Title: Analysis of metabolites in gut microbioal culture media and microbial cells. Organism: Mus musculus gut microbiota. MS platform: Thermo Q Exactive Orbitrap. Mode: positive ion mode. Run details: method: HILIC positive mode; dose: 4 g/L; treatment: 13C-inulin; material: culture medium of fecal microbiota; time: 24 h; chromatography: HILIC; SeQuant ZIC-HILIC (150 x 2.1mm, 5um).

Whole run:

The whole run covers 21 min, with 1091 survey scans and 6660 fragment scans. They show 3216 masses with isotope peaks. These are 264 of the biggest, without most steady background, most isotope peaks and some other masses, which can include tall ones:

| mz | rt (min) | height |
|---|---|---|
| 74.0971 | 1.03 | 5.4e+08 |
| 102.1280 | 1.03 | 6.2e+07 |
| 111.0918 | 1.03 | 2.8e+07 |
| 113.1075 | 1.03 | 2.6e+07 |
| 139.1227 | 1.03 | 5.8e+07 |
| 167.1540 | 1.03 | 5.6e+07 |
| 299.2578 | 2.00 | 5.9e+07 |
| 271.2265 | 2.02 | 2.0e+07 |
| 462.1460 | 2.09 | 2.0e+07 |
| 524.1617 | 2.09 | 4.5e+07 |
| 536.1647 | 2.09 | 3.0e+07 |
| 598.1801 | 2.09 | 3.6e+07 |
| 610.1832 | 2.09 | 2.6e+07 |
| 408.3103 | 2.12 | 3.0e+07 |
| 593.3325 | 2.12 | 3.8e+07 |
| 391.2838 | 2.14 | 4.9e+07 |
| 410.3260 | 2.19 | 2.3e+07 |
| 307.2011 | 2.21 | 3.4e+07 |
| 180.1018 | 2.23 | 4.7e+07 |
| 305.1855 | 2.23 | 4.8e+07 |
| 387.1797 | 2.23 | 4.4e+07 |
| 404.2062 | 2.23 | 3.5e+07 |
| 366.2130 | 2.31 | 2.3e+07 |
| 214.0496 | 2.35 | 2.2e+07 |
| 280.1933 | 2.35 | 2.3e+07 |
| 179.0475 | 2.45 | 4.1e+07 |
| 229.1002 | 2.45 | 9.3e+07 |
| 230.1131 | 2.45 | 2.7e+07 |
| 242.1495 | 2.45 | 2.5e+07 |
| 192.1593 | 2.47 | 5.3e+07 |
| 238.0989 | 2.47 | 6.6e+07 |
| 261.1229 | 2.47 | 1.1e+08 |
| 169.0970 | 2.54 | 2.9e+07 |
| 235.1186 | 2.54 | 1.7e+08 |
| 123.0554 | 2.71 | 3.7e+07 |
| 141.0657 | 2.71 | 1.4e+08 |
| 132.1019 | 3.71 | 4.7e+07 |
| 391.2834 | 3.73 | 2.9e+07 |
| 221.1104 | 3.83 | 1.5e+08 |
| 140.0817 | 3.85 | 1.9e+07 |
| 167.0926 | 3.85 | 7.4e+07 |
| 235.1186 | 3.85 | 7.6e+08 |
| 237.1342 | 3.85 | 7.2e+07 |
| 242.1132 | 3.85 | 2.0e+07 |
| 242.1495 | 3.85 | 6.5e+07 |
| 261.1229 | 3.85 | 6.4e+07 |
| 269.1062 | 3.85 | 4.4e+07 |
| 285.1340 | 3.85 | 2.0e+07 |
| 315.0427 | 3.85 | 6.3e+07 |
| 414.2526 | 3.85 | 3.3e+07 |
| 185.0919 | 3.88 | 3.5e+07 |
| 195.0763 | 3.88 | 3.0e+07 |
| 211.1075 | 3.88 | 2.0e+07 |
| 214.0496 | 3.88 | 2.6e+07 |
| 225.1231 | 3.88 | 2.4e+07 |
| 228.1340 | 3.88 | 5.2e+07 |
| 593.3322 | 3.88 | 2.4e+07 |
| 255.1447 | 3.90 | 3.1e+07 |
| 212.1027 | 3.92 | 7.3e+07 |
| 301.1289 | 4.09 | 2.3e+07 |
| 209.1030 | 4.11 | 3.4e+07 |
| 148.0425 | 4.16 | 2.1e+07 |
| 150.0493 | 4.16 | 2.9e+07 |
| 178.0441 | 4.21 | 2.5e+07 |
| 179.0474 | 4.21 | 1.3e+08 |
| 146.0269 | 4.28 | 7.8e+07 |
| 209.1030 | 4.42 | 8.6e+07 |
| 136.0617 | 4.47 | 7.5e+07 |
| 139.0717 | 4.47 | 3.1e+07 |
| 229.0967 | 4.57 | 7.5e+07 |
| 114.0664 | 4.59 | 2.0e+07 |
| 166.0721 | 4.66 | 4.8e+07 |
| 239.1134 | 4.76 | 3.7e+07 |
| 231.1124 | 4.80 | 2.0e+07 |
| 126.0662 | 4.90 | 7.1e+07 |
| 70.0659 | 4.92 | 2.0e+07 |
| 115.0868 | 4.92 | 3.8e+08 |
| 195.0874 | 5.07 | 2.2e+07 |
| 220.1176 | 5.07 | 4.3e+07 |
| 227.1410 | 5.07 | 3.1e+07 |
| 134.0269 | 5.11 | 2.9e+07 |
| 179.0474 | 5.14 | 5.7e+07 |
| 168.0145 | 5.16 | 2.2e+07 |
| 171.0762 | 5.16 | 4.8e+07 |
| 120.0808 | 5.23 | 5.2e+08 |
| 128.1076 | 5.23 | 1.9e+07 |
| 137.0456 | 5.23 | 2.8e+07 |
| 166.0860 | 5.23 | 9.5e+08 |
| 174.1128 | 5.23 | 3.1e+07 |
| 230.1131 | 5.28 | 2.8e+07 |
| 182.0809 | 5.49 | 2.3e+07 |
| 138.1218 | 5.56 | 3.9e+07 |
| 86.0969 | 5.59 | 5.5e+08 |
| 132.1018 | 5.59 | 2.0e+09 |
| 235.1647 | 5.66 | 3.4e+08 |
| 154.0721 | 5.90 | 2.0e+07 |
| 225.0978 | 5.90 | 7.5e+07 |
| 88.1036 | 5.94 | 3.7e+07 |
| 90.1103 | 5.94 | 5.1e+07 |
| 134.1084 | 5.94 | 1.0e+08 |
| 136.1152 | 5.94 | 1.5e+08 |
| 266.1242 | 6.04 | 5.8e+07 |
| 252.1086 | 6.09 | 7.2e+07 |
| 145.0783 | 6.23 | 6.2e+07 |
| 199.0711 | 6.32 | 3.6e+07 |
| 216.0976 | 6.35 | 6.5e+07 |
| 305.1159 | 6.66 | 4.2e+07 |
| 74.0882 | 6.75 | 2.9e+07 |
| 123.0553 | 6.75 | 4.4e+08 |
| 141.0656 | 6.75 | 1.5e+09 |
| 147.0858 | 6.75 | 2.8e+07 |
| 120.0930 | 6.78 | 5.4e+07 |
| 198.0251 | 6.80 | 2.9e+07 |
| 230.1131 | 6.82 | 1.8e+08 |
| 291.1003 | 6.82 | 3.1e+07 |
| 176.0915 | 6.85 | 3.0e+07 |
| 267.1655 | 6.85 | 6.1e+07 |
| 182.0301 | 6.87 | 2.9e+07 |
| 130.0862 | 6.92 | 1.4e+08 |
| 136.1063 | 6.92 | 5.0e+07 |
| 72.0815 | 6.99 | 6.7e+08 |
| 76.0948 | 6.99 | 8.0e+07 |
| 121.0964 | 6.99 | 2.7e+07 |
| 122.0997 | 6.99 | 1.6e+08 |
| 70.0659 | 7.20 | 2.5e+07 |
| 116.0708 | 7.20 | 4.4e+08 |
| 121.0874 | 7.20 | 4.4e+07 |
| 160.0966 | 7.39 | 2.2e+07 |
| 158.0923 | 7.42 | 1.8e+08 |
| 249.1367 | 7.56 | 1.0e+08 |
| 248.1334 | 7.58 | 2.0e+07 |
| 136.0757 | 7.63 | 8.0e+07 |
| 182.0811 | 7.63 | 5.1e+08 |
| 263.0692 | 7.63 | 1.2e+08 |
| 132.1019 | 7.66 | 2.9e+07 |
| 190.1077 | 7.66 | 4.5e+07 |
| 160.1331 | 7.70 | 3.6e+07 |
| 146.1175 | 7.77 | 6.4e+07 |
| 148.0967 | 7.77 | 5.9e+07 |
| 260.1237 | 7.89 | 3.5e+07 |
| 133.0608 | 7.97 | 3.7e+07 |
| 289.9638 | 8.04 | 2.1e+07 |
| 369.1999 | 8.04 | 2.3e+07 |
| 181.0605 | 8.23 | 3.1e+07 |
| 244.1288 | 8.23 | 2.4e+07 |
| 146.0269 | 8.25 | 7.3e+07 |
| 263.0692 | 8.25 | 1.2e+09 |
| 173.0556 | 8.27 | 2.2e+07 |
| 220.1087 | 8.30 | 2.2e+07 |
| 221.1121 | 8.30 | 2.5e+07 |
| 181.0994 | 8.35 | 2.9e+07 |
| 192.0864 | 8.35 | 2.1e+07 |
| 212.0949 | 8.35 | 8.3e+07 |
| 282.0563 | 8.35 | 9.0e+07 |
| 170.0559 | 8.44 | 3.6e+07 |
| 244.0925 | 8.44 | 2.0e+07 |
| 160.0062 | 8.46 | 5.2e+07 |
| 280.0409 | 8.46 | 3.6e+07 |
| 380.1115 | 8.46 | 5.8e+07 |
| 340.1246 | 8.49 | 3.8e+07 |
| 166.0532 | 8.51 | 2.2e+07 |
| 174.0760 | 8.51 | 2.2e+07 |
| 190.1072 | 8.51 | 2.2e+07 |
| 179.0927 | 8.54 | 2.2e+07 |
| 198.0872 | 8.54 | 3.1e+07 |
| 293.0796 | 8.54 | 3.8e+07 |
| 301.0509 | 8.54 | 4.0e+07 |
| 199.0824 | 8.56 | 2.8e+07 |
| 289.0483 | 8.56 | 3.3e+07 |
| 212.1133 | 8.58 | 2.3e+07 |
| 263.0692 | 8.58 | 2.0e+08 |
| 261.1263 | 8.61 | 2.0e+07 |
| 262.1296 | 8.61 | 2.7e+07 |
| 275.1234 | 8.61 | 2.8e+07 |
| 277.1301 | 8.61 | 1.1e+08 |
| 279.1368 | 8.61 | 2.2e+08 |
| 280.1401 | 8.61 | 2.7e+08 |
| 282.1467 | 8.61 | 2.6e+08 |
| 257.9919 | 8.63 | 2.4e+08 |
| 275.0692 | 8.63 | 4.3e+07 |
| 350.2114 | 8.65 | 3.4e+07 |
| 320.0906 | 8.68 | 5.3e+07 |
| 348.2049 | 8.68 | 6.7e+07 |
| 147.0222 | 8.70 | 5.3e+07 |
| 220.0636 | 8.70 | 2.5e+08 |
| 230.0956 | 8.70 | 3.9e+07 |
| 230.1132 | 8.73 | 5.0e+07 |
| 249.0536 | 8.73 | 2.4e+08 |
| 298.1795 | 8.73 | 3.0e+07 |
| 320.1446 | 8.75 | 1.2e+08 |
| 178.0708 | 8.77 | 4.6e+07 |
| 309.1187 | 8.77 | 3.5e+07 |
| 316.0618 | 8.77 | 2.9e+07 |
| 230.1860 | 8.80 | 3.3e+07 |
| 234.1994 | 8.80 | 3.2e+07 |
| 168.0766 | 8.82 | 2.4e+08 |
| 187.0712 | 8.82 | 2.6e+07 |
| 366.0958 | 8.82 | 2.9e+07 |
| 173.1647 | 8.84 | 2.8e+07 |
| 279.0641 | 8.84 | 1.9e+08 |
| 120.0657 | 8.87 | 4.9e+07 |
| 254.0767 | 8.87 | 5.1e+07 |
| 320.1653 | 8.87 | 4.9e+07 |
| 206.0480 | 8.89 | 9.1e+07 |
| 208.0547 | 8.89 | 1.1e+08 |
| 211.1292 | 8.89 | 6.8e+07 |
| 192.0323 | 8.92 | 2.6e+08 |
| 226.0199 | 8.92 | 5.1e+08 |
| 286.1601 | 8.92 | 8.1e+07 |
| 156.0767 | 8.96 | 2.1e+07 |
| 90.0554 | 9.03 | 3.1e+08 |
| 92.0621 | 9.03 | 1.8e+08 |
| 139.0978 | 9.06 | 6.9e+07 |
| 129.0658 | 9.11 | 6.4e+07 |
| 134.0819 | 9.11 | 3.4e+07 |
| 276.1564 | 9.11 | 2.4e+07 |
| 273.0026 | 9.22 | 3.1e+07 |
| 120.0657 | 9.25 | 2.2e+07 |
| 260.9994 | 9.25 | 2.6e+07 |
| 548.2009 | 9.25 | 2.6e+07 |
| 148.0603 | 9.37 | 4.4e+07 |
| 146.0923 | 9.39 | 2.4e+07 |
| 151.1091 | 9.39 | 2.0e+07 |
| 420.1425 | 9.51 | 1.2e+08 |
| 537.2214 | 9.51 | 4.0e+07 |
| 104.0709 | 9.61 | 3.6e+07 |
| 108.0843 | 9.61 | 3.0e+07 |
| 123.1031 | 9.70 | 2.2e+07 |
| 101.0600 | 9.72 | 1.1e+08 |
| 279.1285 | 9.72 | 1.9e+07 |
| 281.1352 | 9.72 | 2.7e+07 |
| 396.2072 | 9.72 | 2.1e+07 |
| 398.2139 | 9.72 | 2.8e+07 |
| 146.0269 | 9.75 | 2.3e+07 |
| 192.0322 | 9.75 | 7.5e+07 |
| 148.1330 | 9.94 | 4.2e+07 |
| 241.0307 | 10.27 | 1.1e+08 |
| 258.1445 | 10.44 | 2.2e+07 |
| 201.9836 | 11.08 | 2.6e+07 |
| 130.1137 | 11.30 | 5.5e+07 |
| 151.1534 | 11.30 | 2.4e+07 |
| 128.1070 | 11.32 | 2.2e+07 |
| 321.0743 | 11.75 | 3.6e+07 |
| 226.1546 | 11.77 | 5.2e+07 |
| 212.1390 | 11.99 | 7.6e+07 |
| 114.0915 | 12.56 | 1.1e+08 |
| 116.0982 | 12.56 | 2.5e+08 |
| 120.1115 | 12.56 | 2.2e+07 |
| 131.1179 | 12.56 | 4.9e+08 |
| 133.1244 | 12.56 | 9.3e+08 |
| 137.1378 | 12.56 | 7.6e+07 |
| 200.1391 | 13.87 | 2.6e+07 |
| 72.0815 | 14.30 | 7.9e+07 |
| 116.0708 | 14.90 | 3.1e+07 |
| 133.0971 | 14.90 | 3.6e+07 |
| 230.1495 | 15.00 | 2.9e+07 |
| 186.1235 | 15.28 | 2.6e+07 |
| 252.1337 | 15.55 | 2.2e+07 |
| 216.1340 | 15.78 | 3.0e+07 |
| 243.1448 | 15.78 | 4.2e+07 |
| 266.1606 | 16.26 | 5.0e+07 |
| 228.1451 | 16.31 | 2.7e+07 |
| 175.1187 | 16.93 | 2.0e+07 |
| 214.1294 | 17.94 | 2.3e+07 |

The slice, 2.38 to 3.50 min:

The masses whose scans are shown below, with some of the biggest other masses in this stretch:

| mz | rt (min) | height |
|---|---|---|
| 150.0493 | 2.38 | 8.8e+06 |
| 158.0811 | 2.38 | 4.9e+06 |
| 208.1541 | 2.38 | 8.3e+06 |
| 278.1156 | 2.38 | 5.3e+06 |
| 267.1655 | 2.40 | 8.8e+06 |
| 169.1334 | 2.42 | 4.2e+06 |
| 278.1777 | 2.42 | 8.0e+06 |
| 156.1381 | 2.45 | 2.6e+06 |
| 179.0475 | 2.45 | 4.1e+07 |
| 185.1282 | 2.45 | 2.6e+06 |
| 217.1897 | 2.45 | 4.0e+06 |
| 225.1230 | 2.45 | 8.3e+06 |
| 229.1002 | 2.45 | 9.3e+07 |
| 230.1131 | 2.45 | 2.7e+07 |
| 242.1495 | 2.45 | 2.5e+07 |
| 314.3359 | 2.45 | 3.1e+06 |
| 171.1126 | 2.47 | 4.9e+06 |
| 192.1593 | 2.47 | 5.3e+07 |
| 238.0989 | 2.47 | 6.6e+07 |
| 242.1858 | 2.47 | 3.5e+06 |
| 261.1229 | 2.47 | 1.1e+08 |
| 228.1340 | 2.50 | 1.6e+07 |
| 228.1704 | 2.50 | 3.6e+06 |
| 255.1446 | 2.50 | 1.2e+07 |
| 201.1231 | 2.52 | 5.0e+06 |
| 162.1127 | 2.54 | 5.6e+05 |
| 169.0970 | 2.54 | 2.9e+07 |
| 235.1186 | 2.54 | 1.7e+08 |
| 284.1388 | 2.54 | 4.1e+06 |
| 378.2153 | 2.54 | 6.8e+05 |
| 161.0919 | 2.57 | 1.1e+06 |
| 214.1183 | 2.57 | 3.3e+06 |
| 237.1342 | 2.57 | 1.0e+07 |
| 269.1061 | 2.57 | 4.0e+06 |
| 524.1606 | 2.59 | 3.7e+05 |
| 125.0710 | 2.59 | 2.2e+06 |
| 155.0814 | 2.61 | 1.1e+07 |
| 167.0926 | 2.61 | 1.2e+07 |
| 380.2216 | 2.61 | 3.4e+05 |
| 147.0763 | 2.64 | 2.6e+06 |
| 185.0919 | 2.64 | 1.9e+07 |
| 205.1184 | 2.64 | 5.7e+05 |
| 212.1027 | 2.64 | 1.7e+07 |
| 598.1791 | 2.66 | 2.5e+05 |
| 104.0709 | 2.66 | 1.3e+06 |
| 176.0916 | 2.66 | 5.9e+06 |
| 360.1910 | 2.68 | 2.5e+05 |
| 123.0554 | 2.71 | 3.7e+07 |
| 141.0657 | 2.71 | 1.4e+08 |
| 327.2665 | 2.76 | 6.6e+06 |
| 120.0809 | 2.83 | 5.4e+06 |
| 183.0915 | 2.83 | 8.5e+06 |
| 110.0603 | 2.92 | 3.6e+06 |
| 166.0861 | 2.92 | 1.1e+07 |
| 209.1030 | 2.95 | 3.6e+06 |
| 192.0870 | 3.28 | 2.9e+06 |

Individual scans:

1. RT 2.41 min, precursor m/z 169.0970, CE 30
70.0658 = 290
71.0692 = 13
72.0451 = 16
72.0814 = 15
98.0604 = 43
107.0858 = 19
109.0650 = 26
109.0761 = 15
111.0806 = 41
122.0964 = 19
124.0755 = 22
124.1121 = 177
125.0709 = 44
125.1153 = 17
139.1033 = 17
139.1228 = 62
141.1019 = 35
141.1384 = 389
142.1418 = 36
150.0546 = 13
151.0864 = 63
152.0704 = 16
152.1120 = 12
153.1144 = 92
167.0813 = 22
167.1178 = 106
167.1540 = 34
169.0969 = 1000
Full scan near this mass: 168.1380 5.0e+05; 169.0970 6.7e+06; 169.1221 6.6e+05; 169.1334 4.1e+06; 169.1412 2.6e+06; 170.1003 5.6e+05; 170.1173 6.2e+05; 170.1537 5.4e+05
Ion C8H13N2O2+, likely [M+H]+ of C8H12N2O2; structure open. The spectrum may be mixed.

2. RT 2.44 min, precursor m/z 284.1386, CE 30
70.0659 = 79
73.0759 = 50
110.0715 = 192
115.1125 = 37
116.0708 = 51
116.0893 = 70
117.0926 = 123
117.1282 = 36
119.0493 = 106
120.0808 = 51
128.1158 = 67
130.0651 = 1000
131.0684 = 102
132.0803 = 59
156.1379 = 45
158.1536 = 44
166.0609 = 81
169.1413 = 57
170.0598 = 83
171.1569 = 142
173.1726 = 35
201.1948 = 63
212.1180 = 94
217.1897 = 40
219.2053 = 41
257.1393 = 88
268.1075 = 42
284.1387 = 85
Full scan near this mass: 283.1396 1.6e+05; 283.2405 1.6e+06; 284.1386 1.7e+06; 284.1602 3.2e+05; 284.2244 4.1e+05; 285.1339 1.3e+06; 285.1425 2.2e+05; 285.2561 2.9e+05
[M+H]+ of C16H17N3O2: cyclo(L-Trp-L-Pro), O=C1NC(Cc2c[nH]c3ccccc23)C(=O)N2CCCC12, or an isomer much like it. Estimated probability 0.94. Likely class: Carboxylic acids and derivatives.
Peak formulas, by exact mass:
284.1387 = C16H18N3O2+ precursor
268.1075 = C15H14N3O2+ (loss of CH4)
212.1180 = C13H14N3+ (loss of C3H4O2)
170.0598 = C11H8NO+
166.0609 = C7H8N3O2+
132.0803 = C9H10N+
130.0651 = C9H8N+
120.0808 = C8H10N+
119.0493 = C8H7O+
116.0708 = C5H10NO2+
110.0715 = C5H8N3+
73.0759 = C3H9N2+
70.0659 = C4H8N+

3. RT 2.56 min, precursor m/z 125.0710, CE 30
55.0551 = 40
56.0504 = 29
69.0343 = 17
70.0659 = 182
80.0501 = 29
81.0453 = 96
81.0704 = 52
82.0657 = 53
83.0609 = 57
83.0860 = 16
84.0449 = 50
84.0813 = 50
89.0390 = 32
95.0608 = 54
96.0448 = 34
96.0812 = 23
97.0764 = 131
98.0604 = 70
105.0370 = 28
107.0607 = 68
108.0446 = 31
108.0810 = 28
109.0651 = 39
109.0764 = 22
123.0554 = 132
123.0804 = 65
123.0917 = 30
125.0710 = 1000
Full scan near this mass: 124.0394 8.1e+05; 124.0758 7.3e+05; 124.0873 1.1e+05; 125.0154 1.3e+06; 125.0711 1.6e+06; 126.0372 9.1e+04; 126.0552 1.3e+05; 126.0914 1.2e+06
Tentative composition C6H9N2O+. Estimated probability 0.86.
Structure candidates for C6H8N2O [M+H]+, most likely first:
Cn1cnc(CC=O)c1: 0.14
3,5-dimethyl-1H-pyridazin-6-one, Cc1cc(C)c(=O)[nH]n1: 0.03
not listed: 0.83
Peak formulas, by exact mass:
125.0710 = C6H9N2O+ precursor
108.0446 = C6H6NO+ (loss of NH3)
107.0607 = C6H7N2+ (loss of H2O)
98.0604 = C5H8NO+ (loss of HCN)
97.0764 = C5H9N2+ (loss of CO)
96.0448 = C5H6NO+ (loss of CH3N)
95.0608 = C5H7N2+ (loss of CH2O)
84.0449 = C4H6NO+ (loss of C2H3N)
83.0609 = C4H7N2+ (loss of C2H2O)
82.0657 = C5H8N+ (loss of HNCO)
81.0453 = C4H5N2+ (loss of C2H4O)
80.0501 = C5H6N+ (loss of CH3NO)
70.0659 = C4H8N+ (loss of C2HNO)
69.0343 = C4H5O+ (loss of C2H4N2)
56.0504 = C3H6N+ (loss of C3H3NO)
55.0551 = C4H7+ (loss of C2H2N2O)

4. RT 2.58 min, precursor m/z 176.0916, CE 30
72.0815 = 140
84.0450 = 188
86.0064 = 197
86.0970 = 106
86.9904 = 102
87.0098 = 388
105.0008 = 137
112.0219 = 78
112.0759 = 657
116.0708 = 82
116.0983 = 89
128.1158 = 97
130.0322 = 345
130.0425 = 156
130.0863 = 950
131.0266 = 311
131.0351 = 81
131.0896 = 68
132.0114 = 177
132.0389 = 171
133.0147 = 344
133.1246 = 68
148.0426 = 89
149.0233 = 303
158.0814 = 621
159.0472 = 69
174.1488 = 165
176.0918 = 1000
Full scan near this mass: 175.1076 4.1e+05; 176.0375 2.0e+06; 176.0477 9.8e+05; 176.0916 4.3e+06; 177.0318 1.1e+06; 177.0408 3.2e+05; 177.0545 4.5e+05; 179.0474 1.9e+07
Ion C7H14NO4+, likely [M+H]+ of C7H13NO4; structure open.

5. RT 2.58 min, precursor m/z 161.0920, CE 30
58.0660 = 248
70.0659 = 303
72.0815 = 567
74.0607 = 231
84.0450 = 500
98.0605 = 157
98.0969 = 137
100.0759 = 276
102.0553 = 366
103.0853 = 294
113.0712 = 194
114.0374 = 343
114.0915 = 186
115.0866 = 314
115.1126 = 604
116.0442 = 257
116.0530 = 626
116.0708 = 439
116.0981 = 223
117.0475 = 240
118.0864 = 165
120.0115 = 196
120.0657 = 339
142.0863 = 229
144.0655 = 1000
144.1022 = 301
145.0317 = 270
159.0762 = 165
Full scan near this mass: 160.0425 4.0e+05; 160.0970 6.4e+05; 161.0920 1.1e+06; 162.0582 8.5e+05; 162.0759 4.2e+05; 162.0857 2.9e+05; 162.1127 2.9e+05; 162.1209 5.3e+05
The ion is C6H13N2O3+. Estimated probability 0.96.
Peak formulas, by exact mass:
144.0655 = C6H10NO3+ (loss of NH3)
120.0657 = C4H10NO3+ (loss of C2H3N)
118.0864 = C5H12NO2+ (loss of HNCO)
116.0708 = C5H10NO2+ (loss of CH3NO)
115.0866 = C5H11N2O+ (loss of CH2O2)
113.0712 = C5H9N2O+ (loss of CH4O2)
102.0553 = C4H8NO2+ (loss of C2H5NO)
100.0759 = C5H10NO+ (loss of CH3NO2)
98.0605 = C5H8NO+ (loss of CH5NO2)
84.0450 = C4H6NO+ (loss of C2H7NO2)
74.0607 = C3H8NO+ (loss of C3H5NO2)
72.0815 = C4H10N+ (loss of C2H3NO3)
70.0659 = C4H8N+ (loss of C2H5NO3)
58.0660 = C3H8N+

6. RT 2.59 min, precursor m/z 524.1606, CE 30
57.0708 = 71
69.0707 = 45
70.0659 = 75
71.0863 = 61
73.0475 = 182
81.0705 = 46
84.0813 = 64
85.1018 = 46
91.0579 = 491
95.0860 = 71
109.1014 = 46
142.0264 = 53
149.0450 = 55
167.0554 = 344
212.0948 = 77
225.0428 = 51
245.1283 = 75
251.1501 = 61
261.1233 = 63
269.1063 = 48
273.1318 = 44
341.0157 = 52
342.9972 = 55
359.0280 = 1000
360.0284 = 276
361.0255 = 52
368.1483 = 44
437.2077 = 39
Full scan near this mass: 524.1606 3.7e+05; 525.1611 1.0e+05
Reads as siloxane background ion. Estimated probability 0.95.

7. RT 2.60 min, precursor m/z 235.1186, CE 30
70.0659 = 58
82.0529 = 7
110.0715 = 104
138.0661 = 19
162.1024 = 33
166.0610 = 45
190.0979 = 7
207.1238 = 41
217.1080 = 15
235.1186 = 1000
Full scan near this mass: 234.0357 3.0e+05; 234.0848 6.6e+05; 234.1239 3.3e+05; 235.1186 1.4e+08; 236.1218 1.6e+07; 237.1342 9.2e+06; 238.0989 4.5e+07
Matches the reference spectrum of Cyclo(his-pro). Formula C11H14N4O2, ion [M+H]+, structure O=C1NC(Cc2cnc[nH]2)C(=O)N2CCCC12. Regioisomers cannot be ruled out by MS2. Class: Organic acids and derivatives > Carboxylic acids and derivatives.
Peak formulas, by exact mass:
235.1186 = C11H15N4O2+ precursor
217.1080 = C11H13N4O+ (loss of H2O)
207.1238 = C10H15N4O+ (loss of CO)
190.0979 = C10H12N3O+ (loss of CH3NO)
166.0610 = C7H8N3O2+ (loss of C4H7N)
162.1024 = C9H12N3+ (loss of C2H3NO2)
138.0661 = C6H8N3O+ (loss of C5H7NO)
110.0715 = C5H8N3+ histidine immonium
70.0659 = C4H8N+ pyrrolinium (proline/pyrrolidine immonium)

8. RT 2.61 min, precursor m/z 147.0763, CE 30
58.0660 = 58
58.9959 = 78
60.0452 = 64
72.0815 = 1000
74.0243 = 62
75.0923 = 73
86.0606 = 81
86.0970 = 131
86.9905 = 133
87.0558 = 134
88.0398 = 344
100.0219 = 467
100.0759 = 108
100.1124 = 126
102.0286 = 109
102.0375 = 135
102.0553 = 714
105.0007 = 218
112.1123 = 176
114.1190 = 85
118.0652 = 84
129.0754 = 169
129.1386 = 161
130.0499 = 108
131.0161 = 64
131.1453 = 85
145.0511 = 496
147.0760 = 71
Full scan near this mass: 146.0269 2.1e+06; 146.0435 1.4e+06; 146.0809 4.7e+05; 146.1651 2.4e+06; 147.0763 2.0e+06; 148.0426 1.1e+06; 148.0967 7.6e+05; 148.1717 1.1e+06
Ion C5H11N2O3+, likely [M+H]+ of C5H10N2O3; structure open.

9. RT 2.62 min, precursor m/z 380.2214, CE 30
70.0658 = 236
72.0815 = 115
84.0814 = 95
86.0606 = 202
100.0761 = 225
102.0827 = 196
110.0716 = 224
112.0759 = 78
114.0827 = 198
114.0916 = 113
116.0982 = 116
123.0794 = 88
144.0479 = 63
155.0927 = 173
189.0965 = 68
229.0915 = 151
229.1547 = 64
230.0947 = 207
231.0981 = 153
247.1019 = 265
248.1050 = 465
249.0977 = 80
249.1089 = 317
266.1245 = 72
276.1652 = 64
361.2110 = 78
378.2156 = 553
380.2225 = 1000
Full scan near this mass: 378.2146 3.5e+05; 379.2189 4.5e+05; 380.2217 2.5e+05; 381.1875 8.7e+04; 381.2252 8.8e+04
By mass alone: 155.0927 C6H11N4O+, 114.0916 C6H12NO+, 112.0759 C6H10NO+, 110.0716 C5H8N3+, 100.0761 C5H10NO+, 86.0606 C4H8NO+, 84.0814 C5H10N+, 72.0815 C4H10N+, 70.0658 C4H8N+. Possible markers: 110.0716 (histidine immonium), 84.0814 (lysine or pipecolate immonium), 70.0658 (proline immonium).

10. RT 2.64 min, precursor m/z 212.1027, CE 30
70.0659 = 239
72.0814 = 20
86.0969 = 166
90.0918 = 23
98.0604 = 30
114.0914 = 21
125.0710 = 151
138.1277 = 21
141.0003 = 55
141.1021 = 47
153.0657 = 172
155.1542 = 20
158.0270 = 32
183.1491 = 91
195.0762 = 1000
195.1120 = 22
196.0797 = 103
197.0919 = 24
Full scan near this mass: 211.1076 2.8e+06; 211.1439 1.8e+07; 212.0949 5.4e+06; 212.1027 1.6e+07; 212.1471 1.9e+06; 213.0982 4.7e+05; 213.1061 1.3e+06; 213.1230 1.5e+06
Ion C9H14N3O3+, likely [M+H]+ of C9H13N3O3; structure open. Estimated probability 0.90.
Structure candidates for C9H13N3O3 [M+H]+, most likely first:
NC(=O)CC1NC(=O)C2CCCN2C1=O (in silico): 0.15
not listed: 0.85
Peak formulas, by exact mass:
195.0762 = C9H11N2O3+ (loss of NH3)
153.0657 = C7H9N2O2+ (loss of C2H5NO)
141.1021 = C7H13N2O+ (loss of C2HNO2)
125.0710 = C6H9N2O+ (loss of C3H5NO2)
86.0969 = C5H12N+
70.0659 = C4H8N+

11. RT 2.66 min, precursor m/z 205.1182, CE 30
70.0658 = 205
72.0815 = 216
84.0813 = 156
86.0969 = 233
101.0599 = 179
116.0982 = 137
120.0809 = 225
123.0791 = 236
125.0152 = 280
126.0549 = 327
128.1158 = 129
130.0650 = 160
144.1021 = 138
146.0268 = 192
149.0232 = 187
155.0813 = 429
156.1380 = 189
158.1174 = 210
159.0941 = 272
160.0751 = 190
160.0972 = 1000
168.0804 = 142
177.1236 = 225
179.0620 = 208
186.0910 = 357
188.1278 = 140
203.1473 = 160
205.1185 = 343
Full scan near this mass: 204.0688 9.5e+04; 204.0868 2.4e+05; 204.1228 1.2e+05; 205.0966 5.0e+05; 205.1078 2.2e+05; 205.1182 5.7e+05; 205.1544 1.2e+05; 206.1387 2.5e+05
Tentative composition C8H17N2O4+. Another ion of the same compound would help confirm this. The spectrum may be mixed.

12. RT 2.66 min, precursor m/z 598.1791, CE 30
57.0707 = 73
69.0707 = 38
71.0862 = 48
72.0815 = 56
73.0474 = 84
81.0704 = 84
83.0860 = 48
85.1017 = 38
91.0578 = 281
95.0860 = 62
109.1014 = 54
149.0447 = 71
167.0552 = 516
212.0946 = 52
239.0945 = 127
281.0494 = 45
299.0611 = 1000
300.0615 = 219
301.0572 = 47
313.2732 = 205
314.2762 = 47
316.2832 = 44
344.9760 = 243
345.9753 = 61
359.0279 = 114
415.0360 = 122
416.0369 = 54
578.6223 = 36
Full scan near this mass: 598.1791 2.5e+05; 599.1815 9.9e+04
Reads as siloxane background ion. Estimated probability 0.95.

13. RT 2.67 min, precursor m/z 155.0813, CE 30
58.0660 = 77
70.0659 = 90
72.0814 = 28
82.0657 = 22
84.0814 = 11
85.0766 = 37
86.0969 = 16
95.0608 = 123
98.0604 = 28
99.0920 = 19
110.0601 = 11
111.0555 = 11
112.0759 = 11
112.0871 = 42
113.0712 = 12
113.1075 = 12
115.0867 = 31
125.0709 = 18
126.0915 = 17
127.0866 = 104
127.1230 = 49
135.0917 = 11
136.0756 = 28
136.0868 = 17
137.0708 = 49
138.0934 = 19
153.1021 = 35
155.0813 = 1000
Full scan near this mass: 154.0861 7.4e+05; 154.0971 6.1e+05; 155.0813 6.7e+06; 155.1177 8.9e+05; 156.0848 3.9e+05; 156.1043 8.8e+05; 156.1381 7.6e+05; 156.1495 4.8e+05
Ion C7H11N2O2+, likely [M+H]+ of C7H10N2O2; structure open. Estimated probability 0.74.
Structure candidates for C7H10N2O2 [M+H]+, most likely first:
Cyclo-prolylglycine, O=C1NCC(=O)N2CCCC12: 0.16
not listed: 0.84
Peak formulas, by exact mass:
155.0813 = C7H11N2O2+ precursor
137.0708 = C7H9N2O+ (loss of H2O)
127.0866 = C6H11N2O+ (loss of CO)
125.0709 = C6H9N2O+ (loss of CH2O)
113.0712 = C5H9N2O+ (loss of C2H2O)
112.0759 = C6H10NO+ (loss of HNCO)
111.0555 = C5H7N2O+ (loss of C2H4O)
110.0601 = C6H8NO+ (loss of CH3NO)
99.0920 = C5H11N2+ (loss of C2O2)
98.0604 = C5H8NO+ (loss of C2H3NO)
95.0608 = C5H7N2+ (loss of C2H4O2)
85.0766 = C4H9N2+ (loss of C3H2O2)
84.0814 = C5H10N+ (loss of C2HNO2)
82.0657 = C5H8N+ (loss of C2H3NO2)
72.0814 = C4H10N+ (loss of C3HNO2)
70.0659 = C4H8N+ (loss of C3H3NO2)
58.0660 = C3H8N+ (loss of C4H3NO2)

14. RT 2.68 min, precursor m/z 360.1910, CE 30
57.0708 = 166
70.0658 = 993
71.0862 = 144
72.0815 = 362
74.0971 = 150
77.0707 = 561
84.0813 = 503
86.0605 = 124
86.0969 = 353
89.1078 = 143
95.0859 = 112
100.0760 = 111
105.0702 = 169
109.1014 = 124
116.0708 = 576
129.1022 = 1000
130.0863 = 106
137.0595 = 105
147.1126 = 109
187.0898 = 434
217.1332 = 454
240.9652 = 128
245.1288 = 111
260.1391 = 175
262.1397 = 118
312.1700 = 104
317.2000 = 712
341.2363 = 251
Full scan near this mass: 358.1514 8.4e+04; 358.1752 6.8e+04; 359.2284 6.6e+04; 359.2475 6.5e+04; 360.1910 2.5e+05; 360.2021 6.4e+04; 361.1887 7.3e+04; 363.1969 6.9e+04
Tentative composition C19H26N3O4+. This spectrum alone may not be enough to confirm it. Estimated probability 0.73.
Structure candidates for C19H25N3O4 [M+H]+, most likely first:
Pro-Pro-Phe, O=C(O)C(Cc1ccccc1)NC(=O)C1CCCN1C(=O)C1CCCN1: 0.45
not listed: 0.55
Peak formulas, by exact mass:
312.1700 = C18H22N3O2+ (loss of CH4O2)
260.1391 = C14H18N3O2+
245.1288 = C14H17N2O2+
217.1332 = C13H17N2O+
147.1126 = C6H15N2O2+
137.0595 = C8H9O2+
130.0863 = C6H12NO2+
129.1022 = C6H13N2O+
116.0708 = C5H10NO2+
109.1014 = C8H13+
105.0702 = C8H9+
100.0760 = C5H10NO+
95.0859 = C7H11+
89.1078 = C4H13N2+
86.0969 = C5H12N+
86.0605 = C4H8NO+
84.0813 = C5H10N+
77.0707 = C2H9N2O+
74.0971 = C4H12N+
72.0815 = C4H10N+
71.0862 = C5H11+
70.0658 = C4H8N+
57.0708 = C4H9+

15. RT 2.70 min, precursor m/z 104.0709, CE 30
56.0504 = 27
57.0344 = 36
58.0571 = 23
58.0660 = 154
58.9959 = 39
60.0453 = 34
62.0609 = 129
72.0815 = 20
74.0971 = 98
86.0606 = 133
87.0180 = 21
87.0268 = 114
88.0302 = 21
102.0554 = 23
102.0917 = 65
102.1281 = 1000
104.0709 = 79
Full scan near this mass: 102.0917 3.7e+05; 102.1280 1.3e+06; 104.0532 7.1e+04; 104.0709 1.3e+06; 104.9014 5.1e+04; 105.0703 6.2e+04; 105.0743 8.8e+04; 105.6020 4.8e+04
Tentative composition C4H10NO2+. Much of the strong signal is not assigned to this ion.

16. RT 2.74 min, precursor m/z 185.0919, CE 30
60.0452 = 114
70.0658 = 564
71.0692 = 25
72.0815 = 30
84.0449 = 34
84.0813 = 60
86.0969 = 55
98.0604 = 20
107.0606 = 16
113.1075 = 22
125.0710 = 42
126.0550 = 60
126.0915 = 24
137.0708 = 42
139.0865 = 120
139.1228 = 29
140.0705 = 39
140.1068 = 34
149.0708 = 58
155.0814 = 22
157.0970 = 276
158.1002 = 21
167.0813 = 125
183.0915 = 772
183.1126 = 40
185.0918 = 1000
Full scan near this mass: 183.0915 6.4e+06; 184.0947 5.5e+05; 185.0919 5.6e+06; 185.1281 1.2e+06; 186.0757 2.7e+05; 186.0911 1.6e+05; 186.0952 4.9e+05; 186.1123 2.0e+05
Ion C8H13N2O3+, likely [M+H]+ of C8H12N2O3; structure open. Estimated probability 0.81.
Structure candidates for C8H12N2O3 [M+H]+, most likely first:
O=C1NC(CO)C(=O)N2CCCC12: 0.32
O=C1C(CO)NC(=O)N2CCCC12: 0.07
not listed: 0.61
Peak formulas, by exact mass:
185.0918 = C8H13N2O3+ precursor
167.0813 = C8H11N2O2+ (loss of H2O)
157.0970 = C7H13N2O2+ (loss of CO)
149.0708 = C8H9N2O+ (loss of 2 H2O)
140.0705 = C7H10NO2+ (loss of CH3NO)
139.0865 = C7H11N2O+ (loss of CH2O2)
137.0708 = C7H9N2O+ (loss of CH4O2)
126.0550 = C6H8NO2+ (loss of C2H5NO)
125.0710 = C6H9N2O+ (loss of C2H4O2)
86.0969 = C5H12N+ (loss of C3HNO3)
84.0813 = C5H10N+
84.0449 = C4H6NO+
70.0658 = C4H8N+
60.0452 = C2H6NO+

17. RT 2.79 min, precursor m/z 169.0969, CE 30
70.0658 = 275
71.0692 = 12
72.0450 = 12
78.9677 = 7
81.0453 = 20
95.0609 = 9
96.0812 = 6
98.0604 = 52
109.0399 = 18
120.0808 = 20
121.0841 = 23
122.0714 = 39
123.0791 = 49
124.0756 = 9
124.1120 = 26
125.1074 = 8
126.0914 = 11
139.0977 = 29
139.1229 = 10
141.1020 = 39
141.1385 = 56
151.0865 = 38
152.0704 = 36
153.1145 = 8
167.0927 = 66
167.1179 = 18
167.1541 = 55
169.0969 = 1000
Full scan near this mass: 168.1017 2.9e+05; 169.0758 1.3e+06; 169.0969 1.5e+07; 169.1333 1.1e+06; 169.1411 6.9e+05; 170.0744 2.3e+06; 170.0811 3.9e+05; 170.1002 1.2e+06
Ion C8H13N2O2+, likely [M+H]+ of C8H12N2O2; structure open. Estimated probability 0.81. Likely class: Carboxylic acids and derivatives.
Structure candidates for C8H12N2O2 [M+H]+, most likely first:
Cyclo(-Ala-Pro), CC1N=C(O)C2CCCN2C1=O: 0.47
not listed: 0.53
Peak formulas, by exact mass:
169.0969 = C8H13N2O2+ precursor
152.0704 = C8H10NO2+ (loss of NH3)
151.0865 = C8H11N2O+ (loss of H2O)
141.1020 = C7H13N2O+ (loss of CO)
109.0399 = C5H5N2O+ (loss of C3H8O)
98.0604 = C5H8NO+ (loss of C3H5NO)
81.0453 = C4H5N2+ (loss of C4H8O2)
72.0450 = C3H6NO+ (loss of C5H7NO)
70.0658 = C4H8N+ (loss of C4H5NO2)

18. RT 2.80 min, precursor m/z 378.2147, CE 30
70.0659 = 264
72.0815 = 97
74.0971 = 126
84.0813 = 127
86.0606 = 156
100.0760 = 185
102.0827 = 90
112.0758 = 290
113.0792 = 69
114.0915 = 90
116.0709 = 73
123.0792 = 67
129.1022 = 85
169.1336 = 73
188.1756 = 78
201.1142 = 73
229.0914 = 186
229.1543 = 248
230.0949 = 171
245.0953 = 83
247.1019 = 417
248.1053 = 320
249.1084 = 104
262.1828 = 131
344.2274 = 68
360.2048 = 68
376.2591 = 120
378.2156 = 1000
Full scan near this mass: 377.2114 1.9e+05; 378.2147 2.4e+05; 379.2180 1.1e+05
Neutral losses: H2O to 360.2048, H2S to 344.2274. By mass alone: 169.1336 C9H17N2O+, 129.1022 C6H13N2O+, 116.0709 C5H10NO2+, 114.0915 C6H12NO+, 112.0758 C6H10NO+, 100.0760 C5H10NO+, 86.0606 C4H8NO+, 84.0813 C5H10N+, 74.0971 C4H12N+, 72.0815 C4H10N+. Possible markers: 84.0813 (lysine or pipecolate immonium).

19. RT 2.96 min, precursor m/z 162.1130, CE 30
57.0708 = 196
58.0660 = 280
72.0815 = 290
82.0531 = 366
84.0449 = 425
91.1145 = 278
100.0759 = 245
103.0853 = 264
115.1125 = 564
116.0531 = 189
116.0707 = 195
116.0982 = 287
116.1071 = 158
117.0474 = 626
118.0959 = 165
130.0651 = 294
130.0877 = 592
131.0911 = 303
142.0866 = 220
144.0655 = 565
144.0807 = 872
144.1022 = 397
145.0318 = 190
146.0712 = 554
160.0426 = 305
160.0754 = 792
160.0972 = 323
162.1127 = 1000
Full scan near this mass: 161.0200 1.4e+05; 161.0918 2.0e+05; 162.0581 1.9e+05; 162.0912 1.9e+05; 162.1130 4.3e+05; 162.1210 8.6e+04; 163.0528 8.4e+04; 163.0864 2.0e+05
Neutral losses: H2O to 144.1022, CH4O to 130.0877. By mass alone: 160.0972 C7H14NO3+, 144.1022 C7H14NO2+, 116.1071 C6H14NO+, 116.0707 C5H10NO2+, 115.1125 C7H15O+, 100.0759 C5H10NO+, 72.0815 C4H10N+. The spectrum may be mixed.

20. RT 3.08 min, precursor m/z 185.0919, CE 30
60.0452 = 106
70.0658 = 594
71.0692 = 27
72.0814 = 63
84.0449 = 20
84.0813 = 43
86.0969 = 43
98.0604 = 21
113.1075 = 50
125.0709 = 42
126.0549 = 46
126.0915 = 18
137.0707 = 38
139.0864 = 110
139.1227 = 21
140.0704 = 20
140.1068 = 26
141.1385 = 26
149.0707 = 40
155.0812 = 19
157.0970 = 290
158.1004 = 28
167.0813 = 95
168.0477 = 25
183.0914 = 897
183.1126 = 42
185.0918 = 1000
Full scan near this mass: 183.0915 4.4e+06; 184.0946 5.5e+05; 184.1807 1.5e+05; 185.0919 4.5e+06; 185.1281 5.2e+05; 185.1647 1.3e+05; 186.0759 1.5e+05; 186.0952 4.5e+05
Ion C8H13N2O3+, likely [M+H]+ of C8H12N2O3; structure open. Estimated probability 0.81.
Structure candidates for C8H12N2O3 [M+H]+, most likely first:
O=C1NC(CO)C(=O)N2CCCC12: 0.32
O=C1C(CO)NC(=O)N2CCCC12: 0.07
not listed: 0.61
Peak formulas, by exact mass:
185.0918 = C8H13N2O3+ precursor
167.0813 = C8H11N2O2+ (loss of H2O)
157.0970 = C7H13N2O2+ (loss of CO)
149.0707 = C8H9N2O+ (loss of 2 H2O)
139.0864 = C7H11N2O+ (loss of CH2O2)
137.0707 = C7H9N2O+ (loss of CH4O2)
126.0549 = C6H8NO2+ (loss of C2H5NO)
125.0709 = C6H9N2O+ (loss of C2H4O2)
113.1075 = C6H13N2+ (loss of C2O3)
86.0969 = C5H12N+ (loss of C3HNO3)
84.0813 = C5H10N+
72.0814 = C4H10N+
70.0658 = C4H8N+
60.0452 = C2H6NO+

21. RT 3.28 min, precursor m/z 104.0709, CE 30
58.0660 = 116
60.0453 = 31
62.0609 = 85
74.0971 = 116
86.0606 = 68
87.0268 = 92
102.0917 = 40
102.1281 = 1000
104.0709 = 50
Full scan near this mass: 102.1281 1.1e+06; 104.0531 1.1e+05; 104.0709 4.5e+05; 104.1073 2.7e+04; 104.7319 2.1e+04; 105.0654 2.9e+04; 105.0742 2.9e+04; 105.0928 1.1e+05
Tentative composition C4H10NO2+. Much of the strong signal is not assigned to this ion.

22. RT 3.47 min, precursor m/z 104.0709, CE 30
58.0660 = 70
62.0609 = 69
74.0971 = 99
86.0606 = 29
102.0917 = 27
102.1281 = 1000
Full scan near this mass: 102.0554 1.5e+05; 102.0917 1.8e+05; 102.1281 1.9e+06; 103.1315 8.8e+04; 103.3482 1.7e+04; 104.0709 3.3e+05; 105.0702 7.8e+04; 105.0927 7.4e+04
Tentative composition C4H10NO2+. Much of the strong signal is not assigned to this ion.

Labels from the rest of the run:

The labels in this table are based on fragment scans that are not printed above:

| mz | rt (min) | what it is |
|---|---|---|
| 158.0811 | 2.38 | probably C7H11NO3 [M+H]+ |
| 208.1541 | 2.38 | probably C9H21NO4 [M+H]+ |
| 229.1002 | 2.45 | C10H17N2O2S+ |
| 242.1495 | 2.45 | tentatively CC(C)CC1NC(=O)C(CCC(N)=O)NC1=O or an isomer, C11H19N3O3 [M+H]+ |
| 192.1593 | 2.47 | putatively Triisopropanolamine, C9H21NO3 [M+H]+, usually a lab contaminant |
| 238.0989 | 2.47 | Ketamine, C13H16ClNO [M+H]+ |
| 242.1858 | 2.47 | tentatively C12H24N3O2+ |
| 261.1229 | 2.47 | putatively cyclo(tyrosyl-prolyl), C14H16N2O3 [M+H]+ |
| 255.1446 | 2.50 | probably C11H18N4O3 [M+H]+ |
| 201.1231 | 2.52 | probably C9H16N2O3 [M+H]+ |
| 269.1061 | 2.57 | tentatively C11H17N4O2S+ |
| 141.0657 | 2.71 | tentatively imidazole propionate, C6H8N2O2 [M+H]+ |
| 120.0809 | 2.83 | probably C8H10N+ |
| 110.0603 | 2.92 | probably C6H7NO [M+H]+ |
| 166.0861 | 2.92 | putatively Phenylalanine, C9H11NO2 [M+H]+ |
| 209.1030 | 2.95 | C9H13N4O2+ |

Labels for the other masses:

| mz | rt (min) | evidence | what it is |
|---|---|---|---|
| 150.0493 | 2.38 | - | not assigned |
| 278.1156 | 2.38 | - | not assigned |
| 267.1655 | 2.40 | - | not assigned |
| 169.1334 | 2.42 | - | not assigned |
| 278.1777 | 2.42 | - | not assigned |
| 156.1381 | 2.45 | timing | probably [M+H-2H2O]+ of the molecule that gives 192.1593 (putatively Triisopropanolamine), usually a lab contaminant |
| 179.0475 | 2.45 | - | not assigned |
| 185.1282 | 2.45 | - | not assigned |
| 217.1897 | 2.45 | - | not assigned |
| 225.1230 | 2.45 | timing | probably [M+H-NH3]+ of the molecule that gives 242.1495 (tentatively CC(C)CC1NC(=O)C(CCC(N)=O)NC1=O or an isomer) |
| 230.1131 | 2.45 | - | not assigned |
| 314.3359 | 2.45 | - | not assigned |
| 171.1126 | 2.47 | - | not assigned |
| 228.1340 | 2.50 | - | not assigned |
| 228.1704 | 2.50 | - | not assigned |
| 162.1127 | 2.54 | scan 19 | not assigned |
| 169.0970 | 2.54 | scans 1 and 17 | probably C8H12N2O2 [M+H]+ (the spectrum may be mixed) |
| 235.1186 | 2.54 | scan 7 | putatively Cyclo(his-pro), C11H14N4O2 [M+H]+ |
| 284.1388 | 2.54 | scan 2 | cyclo(L-Trp-L-Pro) or an isomer, C16H17N3O2 [M+H]+ |
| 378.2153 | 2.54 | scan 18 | not assigned |
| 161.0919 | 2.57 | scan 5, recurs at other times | C6H13N2O3+ (perhaps background, or a peak's tail) |
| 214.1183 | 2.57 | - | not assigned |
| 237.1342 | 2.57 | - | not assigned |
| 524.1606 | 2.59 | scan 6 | probably a siloxane background ion |
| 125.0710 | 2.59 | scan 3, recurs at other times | tentatively C6H9N2O+ (perhaps background, or a peak's tail) |
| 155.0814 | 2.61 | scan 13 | probably C7H10N2O2 [M+H]+ |
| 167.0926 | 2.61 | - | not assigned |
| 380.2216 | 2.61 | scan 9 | not assigned |
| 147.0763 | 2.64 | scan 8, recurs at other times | probably C5H10N2O3 [M+H]+ (perhaps background, or a peak's tail) |
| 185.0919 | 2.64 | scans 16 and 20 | probably C8H12N2O3 [M+H]+ |
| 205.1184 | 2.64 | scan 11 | tentatively C8H17N2O4+ (the spectrum may be mixed) |
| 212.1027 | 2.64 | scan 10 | probably C9H13N3O3 [M+H]+ |
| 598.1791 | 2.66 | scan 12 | probably a siloxane background ion |
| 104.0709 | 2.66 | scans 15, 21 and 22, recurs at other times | tentatively C4H10NO2+ (the spectrum may be mixed) (perhaps background, or a peak's tail) |
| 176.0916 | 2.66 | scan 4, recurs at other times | probably C7H13NO4 [M+H]+ (perhaps background, or a peak's tail) |
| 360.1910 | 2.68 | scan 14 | tentatively C19H26N3O4+ |
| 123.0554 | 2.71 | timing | probably [M+H-H2O]+ of the molecule that gives 141.0657 (tentatively imidazole propionate) |
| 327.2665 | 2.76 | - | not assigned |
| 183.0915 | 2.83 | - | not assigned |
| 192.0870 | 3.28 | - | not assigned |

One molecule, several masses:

- At 2.45 min, 2 masses probably come from one molecule, tentatively CC(C)CC1NC(=O)C(CCC(N)=O)NC1=O or an isomer (C11H19N3O3): 242.1495 [M+H]+ and 225.1230 [M+H-NH3]+.
- At 2.47 min, 2 masses probably come from one molecule, putatively Triisopropanolamine (C9H21NO3), usually a lab contaminant: 192.1593 [M+H]+ and 156.1381 [M+H-2H2O]+.
- At 2.71 min, 2 masses probably come from one molecule, tentatively imidazole propionate (C6H8N2O2): 141.0657 [M+H]+ and 123.0554 [M+H-H2O]+.